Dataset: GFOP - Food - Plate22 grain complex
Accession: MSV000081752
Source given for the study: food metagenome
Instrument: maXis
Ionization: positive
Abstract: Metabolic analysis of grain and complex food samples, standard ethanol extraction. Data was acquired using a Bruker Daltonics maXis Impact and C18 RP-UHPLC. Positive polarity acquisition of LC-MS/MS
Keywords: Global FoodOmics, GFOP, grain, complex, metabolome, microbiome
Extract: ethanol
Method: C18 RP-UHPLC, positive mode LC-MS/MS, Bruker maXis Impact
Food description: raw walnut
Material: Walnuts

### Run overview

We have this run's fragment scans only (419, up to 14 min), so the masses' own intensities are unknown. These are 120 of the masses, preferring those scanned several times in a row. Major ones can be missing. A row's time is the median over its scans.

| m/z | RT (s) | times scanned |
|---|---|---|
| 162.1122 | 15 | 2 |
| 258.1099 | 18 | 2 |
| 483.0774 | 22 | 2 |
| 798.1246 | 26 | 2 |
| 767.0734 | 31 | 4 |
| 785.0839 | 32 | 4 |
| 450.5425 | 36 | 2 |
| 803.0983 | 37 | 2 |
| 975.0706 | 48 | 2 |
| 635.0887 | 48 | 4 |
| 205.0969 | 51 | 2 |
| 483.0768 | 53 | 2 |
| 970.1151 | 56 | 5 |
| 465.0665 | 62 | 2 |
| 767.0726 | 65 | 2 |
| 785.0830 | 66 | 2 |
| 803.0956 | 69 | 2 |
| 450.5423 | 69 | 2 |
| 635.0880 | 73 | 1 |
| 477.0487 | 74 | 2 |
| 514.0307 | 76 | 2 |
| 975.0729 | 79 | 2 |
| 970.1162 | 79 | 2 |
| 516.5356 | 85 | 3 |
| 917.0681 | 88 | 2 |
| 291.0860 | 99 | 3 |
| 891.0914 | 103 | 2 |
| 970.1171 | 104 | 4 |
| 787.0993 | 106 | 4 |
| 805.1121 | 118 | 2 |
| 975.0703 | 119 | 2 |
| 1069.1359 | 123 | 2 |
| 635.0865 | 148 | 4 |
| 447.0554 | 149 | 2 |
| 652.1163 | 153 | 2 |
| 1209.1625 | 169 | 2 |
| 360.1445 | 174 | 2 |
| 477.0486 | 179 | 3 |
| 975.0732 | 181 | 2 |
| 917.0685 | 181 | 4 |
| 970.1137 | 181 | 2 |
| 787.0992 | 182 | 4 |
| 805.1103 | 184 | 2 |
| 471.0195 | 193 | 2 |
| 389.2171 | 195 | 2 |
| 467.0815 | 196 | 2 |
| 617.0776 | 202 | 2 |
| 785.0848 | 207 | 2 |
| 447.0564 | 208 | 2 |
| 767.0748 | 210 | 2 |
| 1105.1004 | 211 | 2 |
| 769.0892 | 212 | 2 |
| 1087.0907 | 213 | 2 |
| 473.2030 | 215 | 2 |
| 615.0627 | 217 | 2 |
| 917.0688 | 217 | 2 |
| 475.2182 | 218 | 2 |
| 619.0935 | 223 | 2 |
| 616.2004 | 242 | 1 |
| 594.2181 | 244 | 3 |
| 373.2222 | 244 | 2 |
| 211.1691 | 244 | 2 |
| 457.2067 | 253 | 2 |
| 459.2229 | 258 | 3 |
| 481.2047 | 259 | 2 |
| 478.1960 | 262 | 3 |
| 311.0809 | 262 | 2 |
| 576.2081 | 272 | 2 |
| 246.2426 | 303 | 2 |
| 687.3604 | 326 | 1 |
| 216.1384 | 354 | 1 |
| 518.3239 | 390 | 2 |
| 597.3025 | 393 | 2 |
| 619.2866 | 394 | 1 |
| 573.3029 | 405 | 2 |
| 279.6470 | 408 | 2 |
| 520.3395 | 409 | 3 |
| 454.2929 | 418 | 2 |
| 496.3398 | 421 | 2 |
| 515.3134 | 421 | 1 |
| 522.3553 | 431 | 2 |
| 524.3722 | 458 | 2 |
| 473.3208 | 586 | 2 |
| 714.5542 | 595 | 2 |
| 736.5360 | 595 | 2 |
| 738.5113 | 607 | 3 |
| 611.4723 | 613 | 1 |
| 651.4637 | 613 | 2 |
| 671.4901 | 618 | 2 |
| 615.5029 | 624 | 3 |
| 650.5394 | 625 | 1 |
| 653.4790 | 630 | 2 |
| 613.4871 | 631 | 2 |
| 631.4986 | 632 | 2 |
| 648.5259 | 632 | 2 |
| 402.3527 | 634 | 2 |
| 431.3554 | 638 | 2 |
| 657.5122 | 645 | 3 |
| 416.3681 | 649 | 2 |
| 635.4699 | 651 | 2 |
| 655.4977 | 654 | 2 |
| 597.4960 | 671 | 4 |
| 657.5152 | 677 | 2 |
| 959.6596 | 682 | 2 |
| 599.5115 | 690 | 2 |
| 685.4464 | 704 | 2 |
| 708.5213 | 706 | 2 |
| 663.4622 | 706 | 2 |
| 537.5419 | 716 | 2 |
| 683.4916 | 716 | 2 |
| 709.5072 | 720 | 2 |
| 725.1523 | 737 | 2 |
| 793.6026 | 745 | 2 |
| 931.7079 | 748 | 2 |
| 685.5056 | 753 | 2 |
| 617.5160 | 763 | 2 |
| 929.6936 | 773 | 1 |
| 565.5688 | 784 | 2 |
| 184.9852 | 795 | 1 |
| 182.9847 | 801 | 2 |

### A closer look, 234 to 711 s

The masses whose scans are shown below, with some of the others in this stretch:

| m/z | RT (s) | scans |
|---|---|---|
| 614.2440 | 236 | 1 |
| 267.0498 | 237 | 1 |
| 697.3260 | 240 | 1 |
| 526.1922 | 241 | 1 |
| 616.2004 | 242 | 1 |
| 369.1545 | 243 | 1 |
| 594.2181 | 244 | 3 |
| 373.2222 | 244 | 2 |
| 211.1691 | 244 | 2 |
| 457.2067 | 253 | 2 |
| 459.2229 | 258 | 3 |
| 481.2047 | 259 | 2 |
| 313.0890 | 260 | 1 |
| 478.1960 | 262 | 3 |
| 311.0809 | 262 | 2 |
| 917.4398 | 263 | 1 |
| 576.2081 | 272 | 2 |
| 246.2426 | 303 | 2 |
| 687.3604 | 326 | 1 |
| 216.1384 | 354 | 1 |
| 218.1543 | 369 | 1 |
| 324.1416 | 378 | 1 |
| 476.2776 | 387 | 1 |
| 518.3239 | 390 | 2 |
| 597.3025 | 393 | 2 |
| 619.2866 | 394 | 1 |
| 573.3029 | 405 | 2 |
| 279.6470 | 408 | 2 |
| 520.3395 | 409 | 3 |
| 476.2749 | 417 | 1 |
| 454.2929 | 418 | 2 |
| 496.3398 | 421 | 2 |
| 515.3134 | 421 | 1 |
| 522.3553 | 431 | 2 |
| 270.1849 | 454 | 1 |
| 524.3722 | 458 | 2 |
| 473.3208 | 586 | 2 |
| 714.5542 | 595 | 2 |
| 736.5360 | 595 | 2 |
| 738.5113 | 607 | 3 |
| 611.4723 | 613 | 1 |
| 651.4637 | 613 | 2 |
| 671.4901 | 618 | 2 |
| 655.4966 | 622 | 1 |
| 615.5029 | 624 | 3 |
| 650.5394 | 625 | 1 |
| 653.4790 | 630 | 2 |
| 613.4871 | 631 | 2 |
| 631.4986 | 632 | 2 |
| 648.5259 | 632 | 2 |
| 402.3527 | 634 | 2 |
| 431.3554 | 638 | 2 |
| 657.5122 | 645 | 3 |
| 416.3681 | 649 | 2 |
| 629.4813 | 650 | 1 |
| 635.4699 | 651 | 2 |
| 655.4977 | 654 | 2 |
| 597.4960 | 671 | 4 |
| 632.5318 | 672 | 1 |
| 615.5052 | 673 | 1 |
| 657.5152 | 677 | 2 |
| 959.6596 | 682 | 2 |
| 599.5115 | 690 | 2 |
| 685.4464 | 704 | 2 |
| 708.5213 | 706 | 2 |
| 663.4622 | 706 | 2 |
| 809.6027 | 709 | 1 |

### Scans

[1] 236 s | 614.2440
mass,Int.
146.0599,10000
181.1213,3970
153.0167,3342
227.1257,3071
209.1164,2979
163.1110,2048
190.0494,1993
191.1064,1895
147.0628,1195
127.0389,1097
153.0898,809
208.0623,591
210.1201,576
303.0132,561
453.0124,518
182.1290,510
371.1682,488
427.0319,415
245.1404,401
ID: Best ion formula, uncertain: C28H40NO14+.
Peak assignments: 127.0389 C6H7O3+; 146.0599 C9H8NO+; 163.1110 C11H15O+; 181.1213 C11H17O2+; 190.0494 C10H8NO3+; 191.1064 C12H15O2+; 209.1164 C12H17O3+; 371.1682 C18H27O8+

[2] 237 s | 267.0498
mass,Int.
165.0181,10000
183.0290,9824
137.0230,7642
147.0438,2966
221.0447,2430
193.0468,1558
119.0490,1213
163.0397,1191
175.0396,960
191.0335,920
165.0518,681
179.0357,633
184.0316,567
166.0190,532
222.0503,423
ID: Composition C12H11O7+; not identified further.
Peak assignments: 119.0490 C8H7O+; 137.0230 C7H5O3+; 147.0438 C9H7O2+; 163.0397 C9H7O3+; 165.0181 C8H5O4+; 175.0396 C10H7O3+; 183.0290 C8H7O5+; 191.0335 C10H7O4+; 221.0447 C11H9O5+

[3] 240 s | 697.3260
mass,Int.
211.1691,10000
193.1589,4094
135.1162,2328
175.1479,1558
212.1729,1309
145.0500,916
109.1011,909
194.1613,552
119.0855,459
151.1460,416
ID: Composition C31H53O17+; not identified further.
Peak assignments: 109.1011 C8H13+; 119.0855 C9H11+; 135.1162 C10H15+; 145.0500 C6H9O4+; 175.1479 C13H19+; 193.1589 C13H21O+; 211.1691 C13H23O2+

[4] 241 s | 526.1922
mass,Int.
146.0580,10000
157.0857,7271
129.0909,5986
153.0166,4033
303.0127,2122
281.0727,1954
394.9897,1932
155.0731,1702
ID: Best ion formula, uncertain: C24H32NO12+.
Peak assignments: 129.0909 C7H13O2+; 155.0731 C11H9N+•; 157.0857 C8H13O3+

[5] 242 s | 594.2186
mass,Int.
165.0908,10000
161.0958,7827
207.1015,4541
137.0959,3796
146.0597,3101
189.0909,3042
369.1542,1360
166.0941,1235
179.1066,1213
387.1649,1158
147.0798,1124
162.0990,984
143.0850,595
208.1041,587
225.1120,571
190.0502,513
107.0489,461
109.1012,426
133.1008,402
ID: [M+H]+ of C28H35NO13; probably CC(=CC=CCC(C)C(O)CC(=O)O)C(=O)OCC1OC(OC2(C(=O)O)CC(=O)Nc3ccccc32)C(O)C(O)C1O or a near isomer.
Peak assignments: 107.0489 C7H7O+; 109.1012 C8H13+; 133.1008 C10H13+; 137.0959 C9H13O+; 143.0850 C11H11+; 146.0597 C9H8NO+; 147.0798 C10H11O+; 161.0958 C11H13O+; 165.0908 C10H13O2+; 179.1066 C11H15O2+; 189.0909 C12H13O2+; 190.0502 C10H8NO3+; 207.1015 C12H15O3+; 225.1120 C12H17O4+; 369.1542 C18H25O8+; 387.1649 C18H27O9+

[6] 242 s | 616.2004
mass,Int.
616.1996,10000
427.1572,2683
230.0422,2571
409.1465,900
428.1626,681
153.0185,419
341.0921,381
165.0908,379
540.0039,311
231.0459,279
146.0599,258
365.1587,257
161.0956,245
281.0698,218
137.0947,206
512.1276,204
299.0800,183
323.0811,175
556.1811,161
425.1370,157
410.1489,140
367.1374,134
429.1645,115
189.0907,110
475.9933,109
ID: Elutes with scan 5, and together they fit one molecule, C28H35NO13, as [M+H]+ there and [M+Na]+ here. That would make the ion C28H35NNaO13+.
Peak assignments: 146.0599 C9H8NO+; 153.0185 C7H5O4+; 161.0956 C11H13O+; 165.0908 C10H13O2+; 189.0907 C12H13O2+; 230.0422 C10H9NNaO4+; 323.0811 C8H19O13+; 365.1587 C19H25O7+; 367.1374 C18H23O8+; 409.1465 C18H26NaO9+; 425.1370 C27H21O5+; 427.1572 C18H28NaO10+; 556.1811 C28H30NO11+; 616.1996 C28H35NNaO13+ (precursor)
Candidates for C28H35NO13 [M+Na]+, with the chance of each: CC(=CC=CCC(C)C(O)CC(=O)O)C(=O)OCC1OC(OC2(C(=O)O)CC(=O)Nc3ccccc32)C(O)C(O)C1O (45%); none of these (55%)

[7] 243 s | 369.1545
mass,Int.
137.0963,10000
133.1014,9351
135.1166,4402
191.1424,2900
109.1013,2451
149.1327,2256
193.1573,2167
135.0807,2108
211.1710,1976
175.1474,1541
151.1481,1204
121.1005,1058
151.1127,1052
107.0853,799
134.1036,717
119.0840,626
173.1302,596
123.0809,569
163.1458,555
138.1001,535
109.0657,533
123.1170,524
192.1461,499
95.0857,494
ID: Best ion formula, uncertain: C18H25O8+.
Peak assignments: 95.0857 C7H11+; 107.0853 C8H11+; 109.1013 C8H13+; 121.1005 C9H13+; 123.0809 C8H11O+; 123.1170 C9H15+; 133.1014 C10H13+; 135.0807 C9H11O+; 135.1166 C10H15+; 137.0963 C9H13O+; 149.1327 C11H17+; 151.1481 C11H19+; 175.1474 C13H19+; 191.1424 C13H19O+

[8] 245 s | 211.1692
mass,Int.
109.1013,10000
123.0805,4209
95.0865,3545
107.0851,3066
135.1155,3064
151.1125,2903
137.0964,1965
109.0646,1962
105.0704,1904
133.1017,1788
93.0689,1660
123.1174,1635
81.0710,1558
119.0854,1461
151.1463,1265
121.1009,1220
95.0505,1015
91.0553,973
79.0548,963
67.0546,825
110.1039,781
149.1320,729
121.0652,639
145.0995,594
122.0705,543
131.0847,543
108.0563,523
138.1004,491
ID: C13H23O2+; most likely C13H22O2 as [M+H]+. No structure assigned.
Peak assignments: 67.0546 C5H7+; 79.0548 C6H7+; 93.0689 C7H9+; 105.0704 C8H9+; 107.0851 C8H11+; 109.0646 C7H9O+; 109.1013 C8H13+; 121.1009 C9H13+; 123.0805 C8H11O+; 123.1174 C9H15+; 131.0847 C10H11+; 133.1017 C10H13+; 137.0964 C9H13O+; 149.1320 C11H17+; 151.1125 C10H15O+

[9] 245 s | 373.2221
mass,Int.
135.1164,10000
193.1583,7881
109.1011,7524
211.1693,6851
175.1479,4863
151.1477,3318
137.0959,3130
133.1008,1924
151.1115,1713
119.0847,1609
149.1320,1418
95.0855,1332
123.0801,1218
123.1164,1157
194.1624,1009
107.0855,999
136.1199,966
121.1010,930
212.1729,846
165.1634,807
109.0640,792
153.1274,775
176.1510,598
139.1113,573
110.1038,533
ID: C19H33O7+; most likely C19H32O7 as [M+H]+. No structure assigned. Likely class: Fatty Acyls.
Peak assignments: 95.0855 C7H11+; 107.0855 C8H11+; 109.0640 C7H9O+; 109.1011 C8H13+; 119.0847 C9H11+; 121.1010 C9H13+; 123.0801 C8H11O+; 123.1164 C9H15+; 133.1008 C10H13+; 135.1164 C10H15+; 137.0959 C9H13O+; 139.1113 C9H15O+; 149.1320 C11H17+; 151.1115 C10H15O+; 151.1477 C11H19+; 153.1274 C10H17O+; 165.1634 C12H21+; 175.1479 C13H19+; 193.1583 C13H21O+; 211.1693 C13H23O2+
Candidates for C19H32O7 [M+H]+, with the chance of each: CC1=CC(=O)CC(C)(C)C1CCC(C)OC1OC(CO)C(O)C(O)C1O (12%); none of these (88%)

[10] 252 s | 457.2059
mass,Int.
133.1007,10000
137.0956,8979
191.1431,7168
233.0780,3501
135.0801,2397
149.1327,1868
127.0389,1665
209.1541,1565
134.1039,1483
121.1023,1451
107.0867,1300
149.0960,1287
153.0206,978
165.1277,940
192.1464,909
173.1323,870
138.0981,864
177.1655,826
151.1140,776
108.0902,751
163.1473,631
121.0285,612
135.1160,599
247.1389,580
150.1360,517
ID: Composition C22H33O10+; not identified further.
Peak assignments: 121.0285 C7H5O2+; 127.0389 C6H7O3+; 133.1007 C10H13+; 135.0801 C9H11O+; 135.1160 C10H15+; 137.0956 C9H13O+; 149.0960 C10H13O+; 149.1327 C11H17+; 163.1473 C12H19+; 165.1277 C11H17O+; 173.1323 C13H17+; 191.1431 C13H19O+; 209.1541 C13H21O2+

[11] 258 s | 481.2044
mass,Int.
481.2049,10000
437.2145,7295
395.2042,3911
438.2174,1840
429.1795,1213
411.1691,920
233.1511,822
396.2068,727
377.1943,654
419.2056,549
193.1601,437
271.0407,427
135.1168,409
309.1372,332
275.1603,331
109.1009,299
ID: C22H34NaO10+; most likely C22H34O10 as [M+Na]+. No structure assigned.
Peak assignments: 109.1009 C8H13+; 135.1168 C10H15+; 233.1511 C13H22NaO2+; 395.2042 C19H32NaO7+; 437.2145 C21H34NaO8+; 481.2049 C22H34NaO10+ (precursor)

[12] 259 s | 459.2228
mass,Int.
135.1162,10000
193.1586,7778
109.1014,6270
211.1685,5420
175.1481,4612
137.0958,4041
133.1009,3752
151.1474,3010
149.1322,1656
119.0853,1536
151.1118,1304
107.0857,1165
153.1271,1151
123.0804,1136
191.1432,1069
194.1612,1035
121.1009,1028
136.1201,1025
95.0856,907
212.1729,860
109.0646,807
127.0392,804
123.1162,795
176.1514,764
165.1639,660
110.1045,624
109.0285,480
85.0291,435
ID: Comes out with scan 11, and the two masses fit one molecule, C22H34O10, as [M+Na]+ there and [M+H]+ here. Tentatively CC1=CC(=O)CC(C)(C)C1CCC(C)OC1OC(COC(=O)CC(=O)O)C(O)C(O)C1O or a related isomer (C22H34O10, [M+H]+).
Peak assignments: 85.0291 C4H5O2+; 95.0856 C7H11+; 107.0857 C8H11+; 109.0285 C6H5O2+; 109.0646 C7H9O+; 109.1014 C8H13+; 119.0853 C9H11+; 121.1009 C9H13+; 123.0804 C8H11O+; 123.1162 C9H15+; 127.0392 C6H7O3+; 133.1009 C10H13+; 135.1162 C10H15+; 137.0958 C9H13O+; 149.1322 C11H17+; 151.1118 C10H15O+; 151.1474 C11H19+; 153.1271 C10H17O+; 165.1639 C12H21+; 175.1481 C13H19+; 191.1432 C13H19O+; 193.1586 C13H21O+; 211.1685 C13H23O2+

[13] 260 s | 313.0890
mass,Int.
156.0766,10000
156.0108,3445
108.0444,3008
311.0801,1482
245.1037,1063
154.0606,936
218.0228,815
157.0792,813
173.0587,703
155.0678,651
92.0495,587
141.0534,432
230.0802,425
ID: Small ions: 156.0766 C6H10N3O2+, 154.0606 C6H8N3O2+, 108.0444 C6H6NO+, 92.0495 C6H6N+. No confident formula. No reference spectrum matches.

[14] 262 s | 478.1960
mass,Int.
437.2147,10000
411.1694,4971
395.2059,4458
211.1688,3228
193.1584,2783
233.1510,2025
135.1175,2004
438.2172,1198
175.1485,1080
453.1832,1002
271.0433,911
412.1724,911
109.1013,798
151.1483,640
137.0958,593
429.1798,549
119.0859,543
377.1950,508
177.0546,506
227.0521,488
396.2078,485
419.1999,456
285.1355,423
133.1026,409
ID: Small ions: 151.1483 C11H19+, 137.0958 C9H13O+, 119.0859 C9H11+, 109.1013 C8H13+. No confident formula. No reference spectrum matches.

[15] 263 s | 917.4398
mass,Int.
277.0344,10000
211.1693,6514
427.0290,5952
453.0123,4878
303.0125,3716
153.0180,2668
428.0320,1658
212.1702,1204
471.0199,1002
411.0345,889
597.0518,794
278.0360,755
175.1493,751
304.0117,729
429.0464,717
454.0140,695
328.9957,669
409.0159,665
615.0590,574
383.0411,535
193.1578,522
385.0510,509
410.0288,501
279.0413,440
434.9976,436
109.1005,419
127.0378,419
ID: Best ion formula, uncertain: C44H69O20+. Another ion of the same compound would help confirm this.
Peak assignments: 109.1005 C8H13+; 153.0180 C7H5O4+; 193.1578 C13H21O+; 211.1693 C13H23O2+; 277.0344 C13H9O7+; 411.0345 C20H11O10+; 427.0290 C20H11O11+; 471.0199 C21H11O13+

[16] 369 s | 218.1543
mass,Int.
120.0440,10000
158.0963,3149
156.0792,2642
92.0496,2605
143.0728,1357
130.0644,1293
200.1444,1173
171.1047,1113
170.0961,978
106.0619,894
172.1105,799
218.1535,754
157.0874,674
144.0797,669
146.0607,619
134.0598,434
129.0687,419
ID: Composition C14H20NO+; not identified further.
Peak assignments: 92.0496 C6H6N+; 120.0440 C7H6NO+; 129.0687 C10H9+; 130.0644 C9H8N+; 134.0598 C8H8NO+; 143.0728 C10H9N+•; 144.0797 C10H10N+; 146.0607 C9H8NO+; 158.0963 C11H12N+; 170.0961 C12H12N+; 171.1047 C12H13N+•; 218.1535 C14H20NO+ (precursor)

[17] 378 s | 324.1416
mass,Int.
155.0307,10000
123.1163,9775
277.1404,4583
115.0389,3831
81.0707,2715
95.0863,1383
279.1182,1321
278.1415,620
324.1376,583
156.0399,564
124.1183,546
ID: C14H23NNaO6+; most likely C14H23NO6 as [M+Na]+. No structure assigned.
Peak assignments: 81.0707 C6H9+; 95.0863 C7H11+; 115.0389 C5H7O3+; 123.1163 C9H15+; 155.0307 C5H8NaO4+; 324.1376 C14H23NNaO6+ (precursor)

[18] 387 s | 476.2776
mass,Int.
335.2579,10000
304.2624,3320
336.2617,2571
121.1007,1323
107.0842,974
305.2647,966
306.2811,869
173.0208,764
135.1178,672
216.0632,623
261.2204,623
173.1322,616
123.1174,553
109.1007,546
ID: Fragments are those of a lysophosphatidylethanolamine. Mass fits LPE 18:3, C23H42NO7P, as [M+H]+.
Peak assignments: 109.1007 C8H13+; 121.1007 C9H13+; 123.1174 C9H15+; 173.0208 C3H10O6P+; 173.1322 C13H17+; 216.0632 C5H15NO6P+; 261.2204 C18H29O+; 304.2624 C20H34NO+; 335.2579 C21H35O3+

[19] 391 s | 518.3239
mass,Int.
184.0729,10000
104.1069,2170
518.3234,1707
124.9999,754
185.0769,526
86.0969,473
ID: Level 3: LPC 18:3 | C26H48NO7P | [M+H]+.
Peak assignments: 86.0969 C5H12N+; 104.1069 C5H14NO+; 124.9999 C2H6O4P+; 184.0729 C5H15NO4P+; 518.3234 C26H49NO7P+ (precursor)

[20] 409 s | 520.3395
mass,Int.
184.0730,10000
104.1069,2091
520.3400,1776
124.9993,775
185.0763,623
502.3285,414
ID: Level 3: LPC 18:2 | C26H50NO7P | [M+H]+.
Peak assignments: 104.1069 C5H14NO+; 124.9993 C2H6O4P+; 184.0730 C5H15NO4P+; 502.3285 C26H49NO6P+; 520.3400 C26H51NO7P+ (precursor)

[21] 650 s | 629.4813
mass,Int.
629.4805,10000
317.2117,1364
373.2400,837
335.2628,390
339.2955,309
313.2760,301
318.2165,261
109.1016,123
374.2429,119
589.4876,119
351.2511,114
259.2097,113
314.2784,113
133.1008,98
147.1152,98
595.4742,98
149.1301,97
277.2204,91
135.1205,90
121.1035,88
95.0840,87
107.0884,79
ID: Small ions: 133.1008 C10H13+, 109.1016 C8H13+. No confident formula. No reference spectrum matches.

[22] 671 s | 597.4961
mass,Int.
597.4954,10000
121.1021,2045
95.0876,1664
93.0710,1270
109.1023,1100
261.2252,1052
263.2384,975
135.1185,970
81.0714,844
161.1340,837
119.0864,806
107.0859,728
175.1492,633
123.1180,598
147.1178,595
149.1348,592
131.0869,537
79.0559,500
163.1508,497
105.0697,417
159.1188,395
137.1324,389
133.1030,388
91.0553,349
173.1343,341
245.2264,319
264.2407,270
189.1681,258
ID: Small ions: 137.1324 C10H17+, 107.0859 C8H11+, 105.0697 C8H9+. No confident formula. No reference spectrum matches.

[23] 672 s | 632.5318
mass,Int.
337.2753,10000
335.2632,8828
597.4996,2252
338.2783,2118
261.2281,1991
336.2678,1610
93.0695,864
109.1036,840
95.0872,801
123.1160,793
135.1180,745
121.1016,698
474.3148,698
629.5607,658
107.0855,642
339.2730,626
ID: Small ions: 107.0855 C8H11+, 93.0695 C7H9+. No confident formula. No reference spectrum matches.

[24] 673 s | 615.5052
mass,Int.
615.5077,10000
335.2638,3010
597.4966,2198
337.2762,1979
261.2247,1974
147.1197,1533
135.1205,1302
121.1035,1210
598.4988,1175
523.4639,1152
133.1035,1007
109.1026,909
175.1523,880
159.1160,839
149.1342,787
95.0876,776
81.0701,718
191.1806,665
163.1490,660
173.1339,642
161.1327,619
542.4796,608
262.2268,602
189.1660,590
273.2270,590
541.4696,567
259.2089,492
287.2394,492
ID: Small ions: 161.1327 C12H17+, 159.1160 C12H15+, 81.0701 C6H9+. No confident formula. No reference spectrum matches.

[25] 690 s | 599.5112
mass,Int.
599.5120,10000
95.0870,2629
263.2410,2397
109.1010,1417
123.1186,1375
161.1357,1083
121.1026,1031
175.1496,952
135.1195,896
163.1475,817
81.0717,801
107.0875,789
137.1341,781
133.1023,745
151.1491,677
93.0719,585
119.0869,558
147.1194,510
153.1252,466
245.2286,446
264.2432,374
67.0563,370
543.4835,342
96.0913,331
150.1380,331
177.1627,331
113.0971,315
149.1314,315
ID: Small ions: 163.1475 C12H19+, 109.1010 C8H13+. No confident formula. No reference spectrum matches.

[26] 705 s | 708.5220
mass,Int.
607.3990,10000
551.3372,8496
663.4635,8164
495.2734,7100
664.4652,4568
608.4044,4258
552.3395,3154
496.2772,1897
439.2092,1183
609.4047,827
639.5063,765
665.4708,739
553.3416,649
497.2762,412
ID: Mass differences fit C2H7N to 663.4635. Ranked ion formulas (unconfirmed): C44H70NO6+, score 0.09. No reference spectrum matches.

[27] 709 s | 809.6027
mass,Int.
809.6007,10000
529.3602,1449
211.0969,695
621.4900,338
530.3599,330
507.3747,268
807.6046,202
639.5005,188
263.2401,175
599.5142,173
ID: Tentatively the lipid PS 36:0 (C42H82NO10P, [M+NH4]+).
Peak assignments: 211.0969 C11H15O4+; 529.3602 C24H54N2O8P+; 599.5142 C36H72O4P+; 809.6007 C42H86N2O10P+ (precursor)

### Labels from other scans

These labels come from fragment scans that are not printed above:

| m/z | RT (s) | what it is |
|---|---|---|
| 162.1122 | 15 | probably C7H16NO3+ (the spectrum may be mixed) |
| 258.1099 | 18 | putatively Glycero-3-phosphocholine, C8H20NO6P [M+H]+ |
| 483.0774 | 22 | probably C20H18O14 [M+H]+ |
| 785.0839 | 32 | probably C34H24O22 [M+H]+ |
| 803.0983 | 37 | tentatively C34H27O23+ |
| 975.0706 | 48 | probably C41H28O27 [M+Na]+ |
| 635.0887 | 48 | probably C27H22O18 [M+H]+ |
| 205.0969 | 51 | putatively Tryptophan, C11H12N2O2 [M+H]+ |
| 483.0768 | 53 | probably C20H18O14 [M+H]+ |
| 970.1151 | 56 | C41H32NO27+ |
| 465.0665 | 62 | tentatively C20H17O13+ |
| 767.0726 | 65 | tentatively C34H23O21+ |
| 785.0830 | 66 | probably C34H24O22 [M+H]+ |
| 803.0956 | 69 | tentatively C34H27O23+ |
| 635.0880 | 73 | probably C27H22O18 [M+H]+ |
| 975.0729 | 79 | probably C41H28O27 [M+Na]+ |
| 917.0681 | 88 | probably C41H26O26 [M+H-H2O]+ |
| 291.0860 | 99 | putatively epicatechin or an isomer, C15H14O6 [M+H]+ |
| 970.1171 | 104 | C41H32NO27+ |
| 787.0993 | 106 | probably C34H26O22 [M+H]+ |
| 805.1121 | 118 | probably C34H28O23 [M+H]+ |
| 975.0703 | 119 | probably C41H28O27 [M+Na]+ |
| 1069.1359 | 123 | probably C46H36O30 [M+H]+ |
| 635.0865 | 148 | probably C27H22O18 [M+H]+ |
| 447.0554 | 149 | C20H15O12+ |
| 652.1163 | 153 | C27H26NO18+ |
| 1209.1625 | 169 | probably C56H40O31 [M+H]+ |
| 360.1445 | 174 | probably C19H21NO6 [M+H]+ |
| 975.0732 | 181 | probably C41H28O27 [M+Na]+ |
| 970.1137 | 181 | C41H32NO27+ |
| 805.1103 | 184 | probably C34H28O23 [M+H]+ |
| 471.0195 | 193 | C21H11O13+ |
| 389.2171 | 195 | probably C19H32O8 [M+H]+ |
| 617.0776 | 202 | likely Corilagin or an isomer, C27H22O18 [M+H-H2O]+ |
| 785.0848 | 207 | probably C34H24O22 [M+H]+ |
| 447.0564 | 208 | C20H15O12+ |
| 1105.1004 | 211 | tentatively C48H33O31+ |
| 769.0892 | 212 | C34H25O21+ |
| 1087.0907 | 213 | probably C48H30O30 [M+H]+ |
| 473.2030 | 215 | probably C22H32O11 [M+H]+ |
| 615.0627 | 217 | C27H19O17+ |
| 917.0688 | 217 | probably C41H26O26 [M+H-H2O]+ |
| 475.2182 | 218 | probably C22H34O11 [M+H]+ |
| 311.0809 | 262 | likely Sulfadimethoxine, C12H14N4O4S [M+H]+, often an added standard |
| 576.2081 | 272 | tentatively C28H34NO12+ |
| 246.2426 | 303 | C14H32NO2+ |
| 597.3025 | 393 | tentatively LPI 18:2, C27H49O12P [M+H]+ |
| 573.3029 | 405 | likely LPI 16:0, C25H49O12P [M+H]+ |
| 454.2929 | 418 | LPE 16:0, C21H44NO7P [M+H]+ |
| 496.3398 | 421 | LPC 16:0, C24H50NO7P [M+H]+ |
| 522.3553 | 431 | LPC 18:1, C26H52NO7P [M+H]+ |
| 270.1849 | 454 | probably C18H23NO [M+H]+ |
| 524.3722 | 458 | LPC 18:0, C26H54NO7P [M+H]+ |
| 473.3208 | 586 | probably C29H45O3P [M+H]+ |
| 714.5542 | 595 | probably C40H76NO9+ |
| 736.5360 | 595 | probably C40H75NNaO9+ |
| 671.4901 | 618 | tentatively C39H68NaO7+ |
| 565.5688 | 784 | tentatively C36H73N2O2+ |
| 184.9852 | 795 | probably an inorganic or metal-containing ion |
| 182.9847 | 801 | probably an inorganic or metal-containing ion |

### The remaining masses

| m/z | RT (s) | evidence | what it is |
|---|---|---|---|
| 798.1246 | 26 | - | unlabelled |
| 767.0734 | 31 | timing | probably [M+H-H2O]+ of the molecule that gives 785.0839 (C34H24O22) |
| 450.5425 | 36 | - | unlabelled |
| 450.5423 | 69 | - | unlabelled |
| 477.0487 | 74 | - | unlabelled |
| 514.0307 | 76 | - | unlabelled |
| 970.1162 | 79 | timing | probably [M+NH4]+ of the molecule that gives 975.0729 (C41H28O27) |
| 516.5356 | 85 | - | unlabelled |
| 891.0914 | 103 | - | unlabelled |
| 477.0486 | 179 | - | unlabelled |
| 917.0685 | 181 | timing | probably [M+H-2H2O]+ of the molecule that gives 975.0732 (C41H28O27) |
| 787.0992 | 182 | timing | probably [M+H-H2O]+ of the molecule that gives 805.1103 (C34H28O23) |
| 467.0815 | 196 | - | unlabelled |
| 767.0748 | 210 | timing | probably [M+H-H2O]+ of the molecule that gives 785.0848 (C34H24O22) |
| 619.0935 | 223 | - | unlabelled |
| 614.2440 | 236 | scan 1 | tentatively C28H40NO14+ |
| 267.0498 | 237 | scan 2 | C12H11O7+ |
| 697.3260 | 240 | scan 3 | C31H53O17+ |
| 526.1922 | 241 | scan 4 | tentatively C24H32NO12+ |
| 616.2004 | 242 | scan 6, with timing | probably [M+Na]+ of the molecule that gives 594.2181 (C28H35NO13) |
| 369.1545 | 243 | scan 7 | tentatively C18H25O8+ |
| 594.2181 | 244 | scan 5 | likely CC(=CC=CCC(C)C(O)CC(=O)O)C(=O)OCC1OC(OC2(C(=O)O)CC(=O)Nc3ccccc32)C(O)C(O)C1O or an isomer, C28H35NO13 [M+H]+ |
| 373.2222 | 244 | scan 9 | probably C19H32O7 [M+H]+ |
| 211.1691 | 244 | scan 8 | probably C13H22O2 [M+H]+ |
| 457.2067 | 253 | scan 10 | C22H33O10+ |
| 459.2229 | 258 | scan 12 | tentatively CC1=CC(=O)CC(C)(C)C1CCC(C)OC1OC(COC(=O)CC(=O)O)C(O)C(O)C1O or an isomer, C22H34O10 [M+H]+ |
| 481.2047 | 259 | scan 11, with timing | probably [M+Na]+ of the molecule that gives 459.2229 (C22H34O10) |
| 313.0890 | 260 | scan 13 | unlabelled |
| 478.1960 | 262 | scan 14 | unlabelled |
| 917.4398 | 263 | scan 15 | tentatively C44H69O20+ |
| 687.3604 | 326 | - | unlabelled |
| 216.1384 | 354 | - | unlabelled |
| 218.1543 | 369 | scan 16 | C14H20NO+ |
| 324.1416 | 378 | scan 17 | probably C14H23NO6 [M+Na]+ |
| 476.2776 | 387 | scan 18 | LPE 18:3, C23H42NO7P [M+H]+ |
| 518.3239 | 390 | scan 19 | LPC 18:3, C26H48NO7P [M+H]+ |
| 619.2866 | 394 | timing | probably [M+Na]+ of the molecule that gives 597.3025 (tentatively LPI 18:2) |
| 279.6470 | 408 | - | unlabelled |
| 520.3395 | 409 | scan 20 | LPC 18:2, C26H50NO7P [M+H]+ |
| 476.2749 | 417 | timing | probably [M+Na]+ of the molecule that gives 454.2929 (LPE 16:0) |
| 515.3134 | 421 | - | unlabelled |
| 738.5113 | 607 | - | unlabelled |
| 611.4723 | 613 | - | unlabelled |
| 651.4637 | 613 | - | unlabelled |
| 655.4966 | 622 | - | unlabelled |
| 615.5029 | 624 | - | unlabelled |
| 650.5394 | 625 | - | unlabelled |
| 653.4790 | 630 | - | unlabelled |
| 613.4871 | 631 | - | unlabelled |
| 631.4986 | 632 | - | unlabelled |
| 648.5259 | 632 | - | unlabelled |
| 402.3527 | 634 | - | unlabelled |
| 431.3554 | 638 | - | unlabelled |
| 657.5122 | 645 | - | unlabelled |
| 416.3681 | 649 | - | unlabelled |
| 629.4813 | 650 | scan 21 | unlabelled |
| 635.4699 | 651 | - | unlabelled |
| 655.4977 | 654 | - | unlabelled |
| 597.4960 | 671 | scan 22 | unlabelled |
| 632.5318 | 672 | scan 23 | unlabelled |
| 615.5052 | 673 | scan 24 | unlabelled |
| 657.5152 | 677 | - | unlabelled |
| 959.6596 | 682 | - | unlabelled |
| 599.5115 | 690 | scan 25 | unlabelled |
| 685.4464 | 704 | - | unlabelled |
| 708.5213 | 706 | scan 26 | unlabelled |
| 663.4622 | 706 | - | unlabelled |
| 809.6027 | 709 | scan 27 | tentatively PS 36:0, C42H82NO10P [M+NH4]+ |
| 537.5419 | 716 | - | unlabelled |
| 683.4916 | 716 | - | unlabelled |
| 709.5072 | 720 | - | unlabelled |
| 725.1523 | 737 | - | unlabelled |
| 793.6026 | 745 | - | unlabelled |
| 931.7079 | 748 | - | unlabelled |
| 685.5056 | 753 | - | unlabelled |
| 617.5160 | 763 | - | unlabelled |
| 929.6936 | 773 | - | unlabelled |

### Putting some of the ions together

- At 32 s, 2 masses probably come from one molecule, C34H24O22: 785.0839 [M+H]+ and 767.0734 [M+H-H2O]+.
- At 79 s, 2 masses probably come from one molecule, C41H28O27: 975.0729 [M+Na]+ and 970.1162 [M+NH4]+.
- At 181 s, 2 masses probably come from one molecule, C41H28O27: 975.0732 [M+Na]+ and 917.0685 [M+H-2H2O]+.
- At 184 s, 2 masses probably come from one molecule, C34H28O23: 805.1103 [M+H]+ and 787.0992 [M+H-H2O]+.
- At 207 s, 2 masses probably come from one molecule, C34H24O22: 785.0848 [M+H]+ and 767.0748 [M+H-H2O]+.
- At 244 s, 2 masses probably come from one molecule, likely CC(=CC=CCC(C)C(O)CC(=O)O)C(=O)OCC1OC(OC2(C(=O)O)CC(=O)Nc3ccccc32)C(O)C(O)C1O or an isomer (C28H35NO13): 594.2181 [M+H]+ and 616.2004 [M+Na]+.
- At 258 s, 2 masses probably come from one molecule, tentatively CC1=CC(=O)CC(C)(C)C1CCC(C)OC1OC(COC(=O)CC(=O)O)C(O)C(O)C1O or an isomer (C22H34O10): 459.2229 [M+H]+ and 481.2047 [M+Na]+.
- At 393 s, 2 masses probably come from one molecule, tentatively LPI 18:2 (C27H49O12P): 597.3025 [M+H]+ and 619.2866 [M+Na]+.
- At 418 s, 2 masses probably come from one molecule, LPE 16:0 (C21H44NO7P): 454.2929 [M+H]+ and 476.2749 [M+Na]+.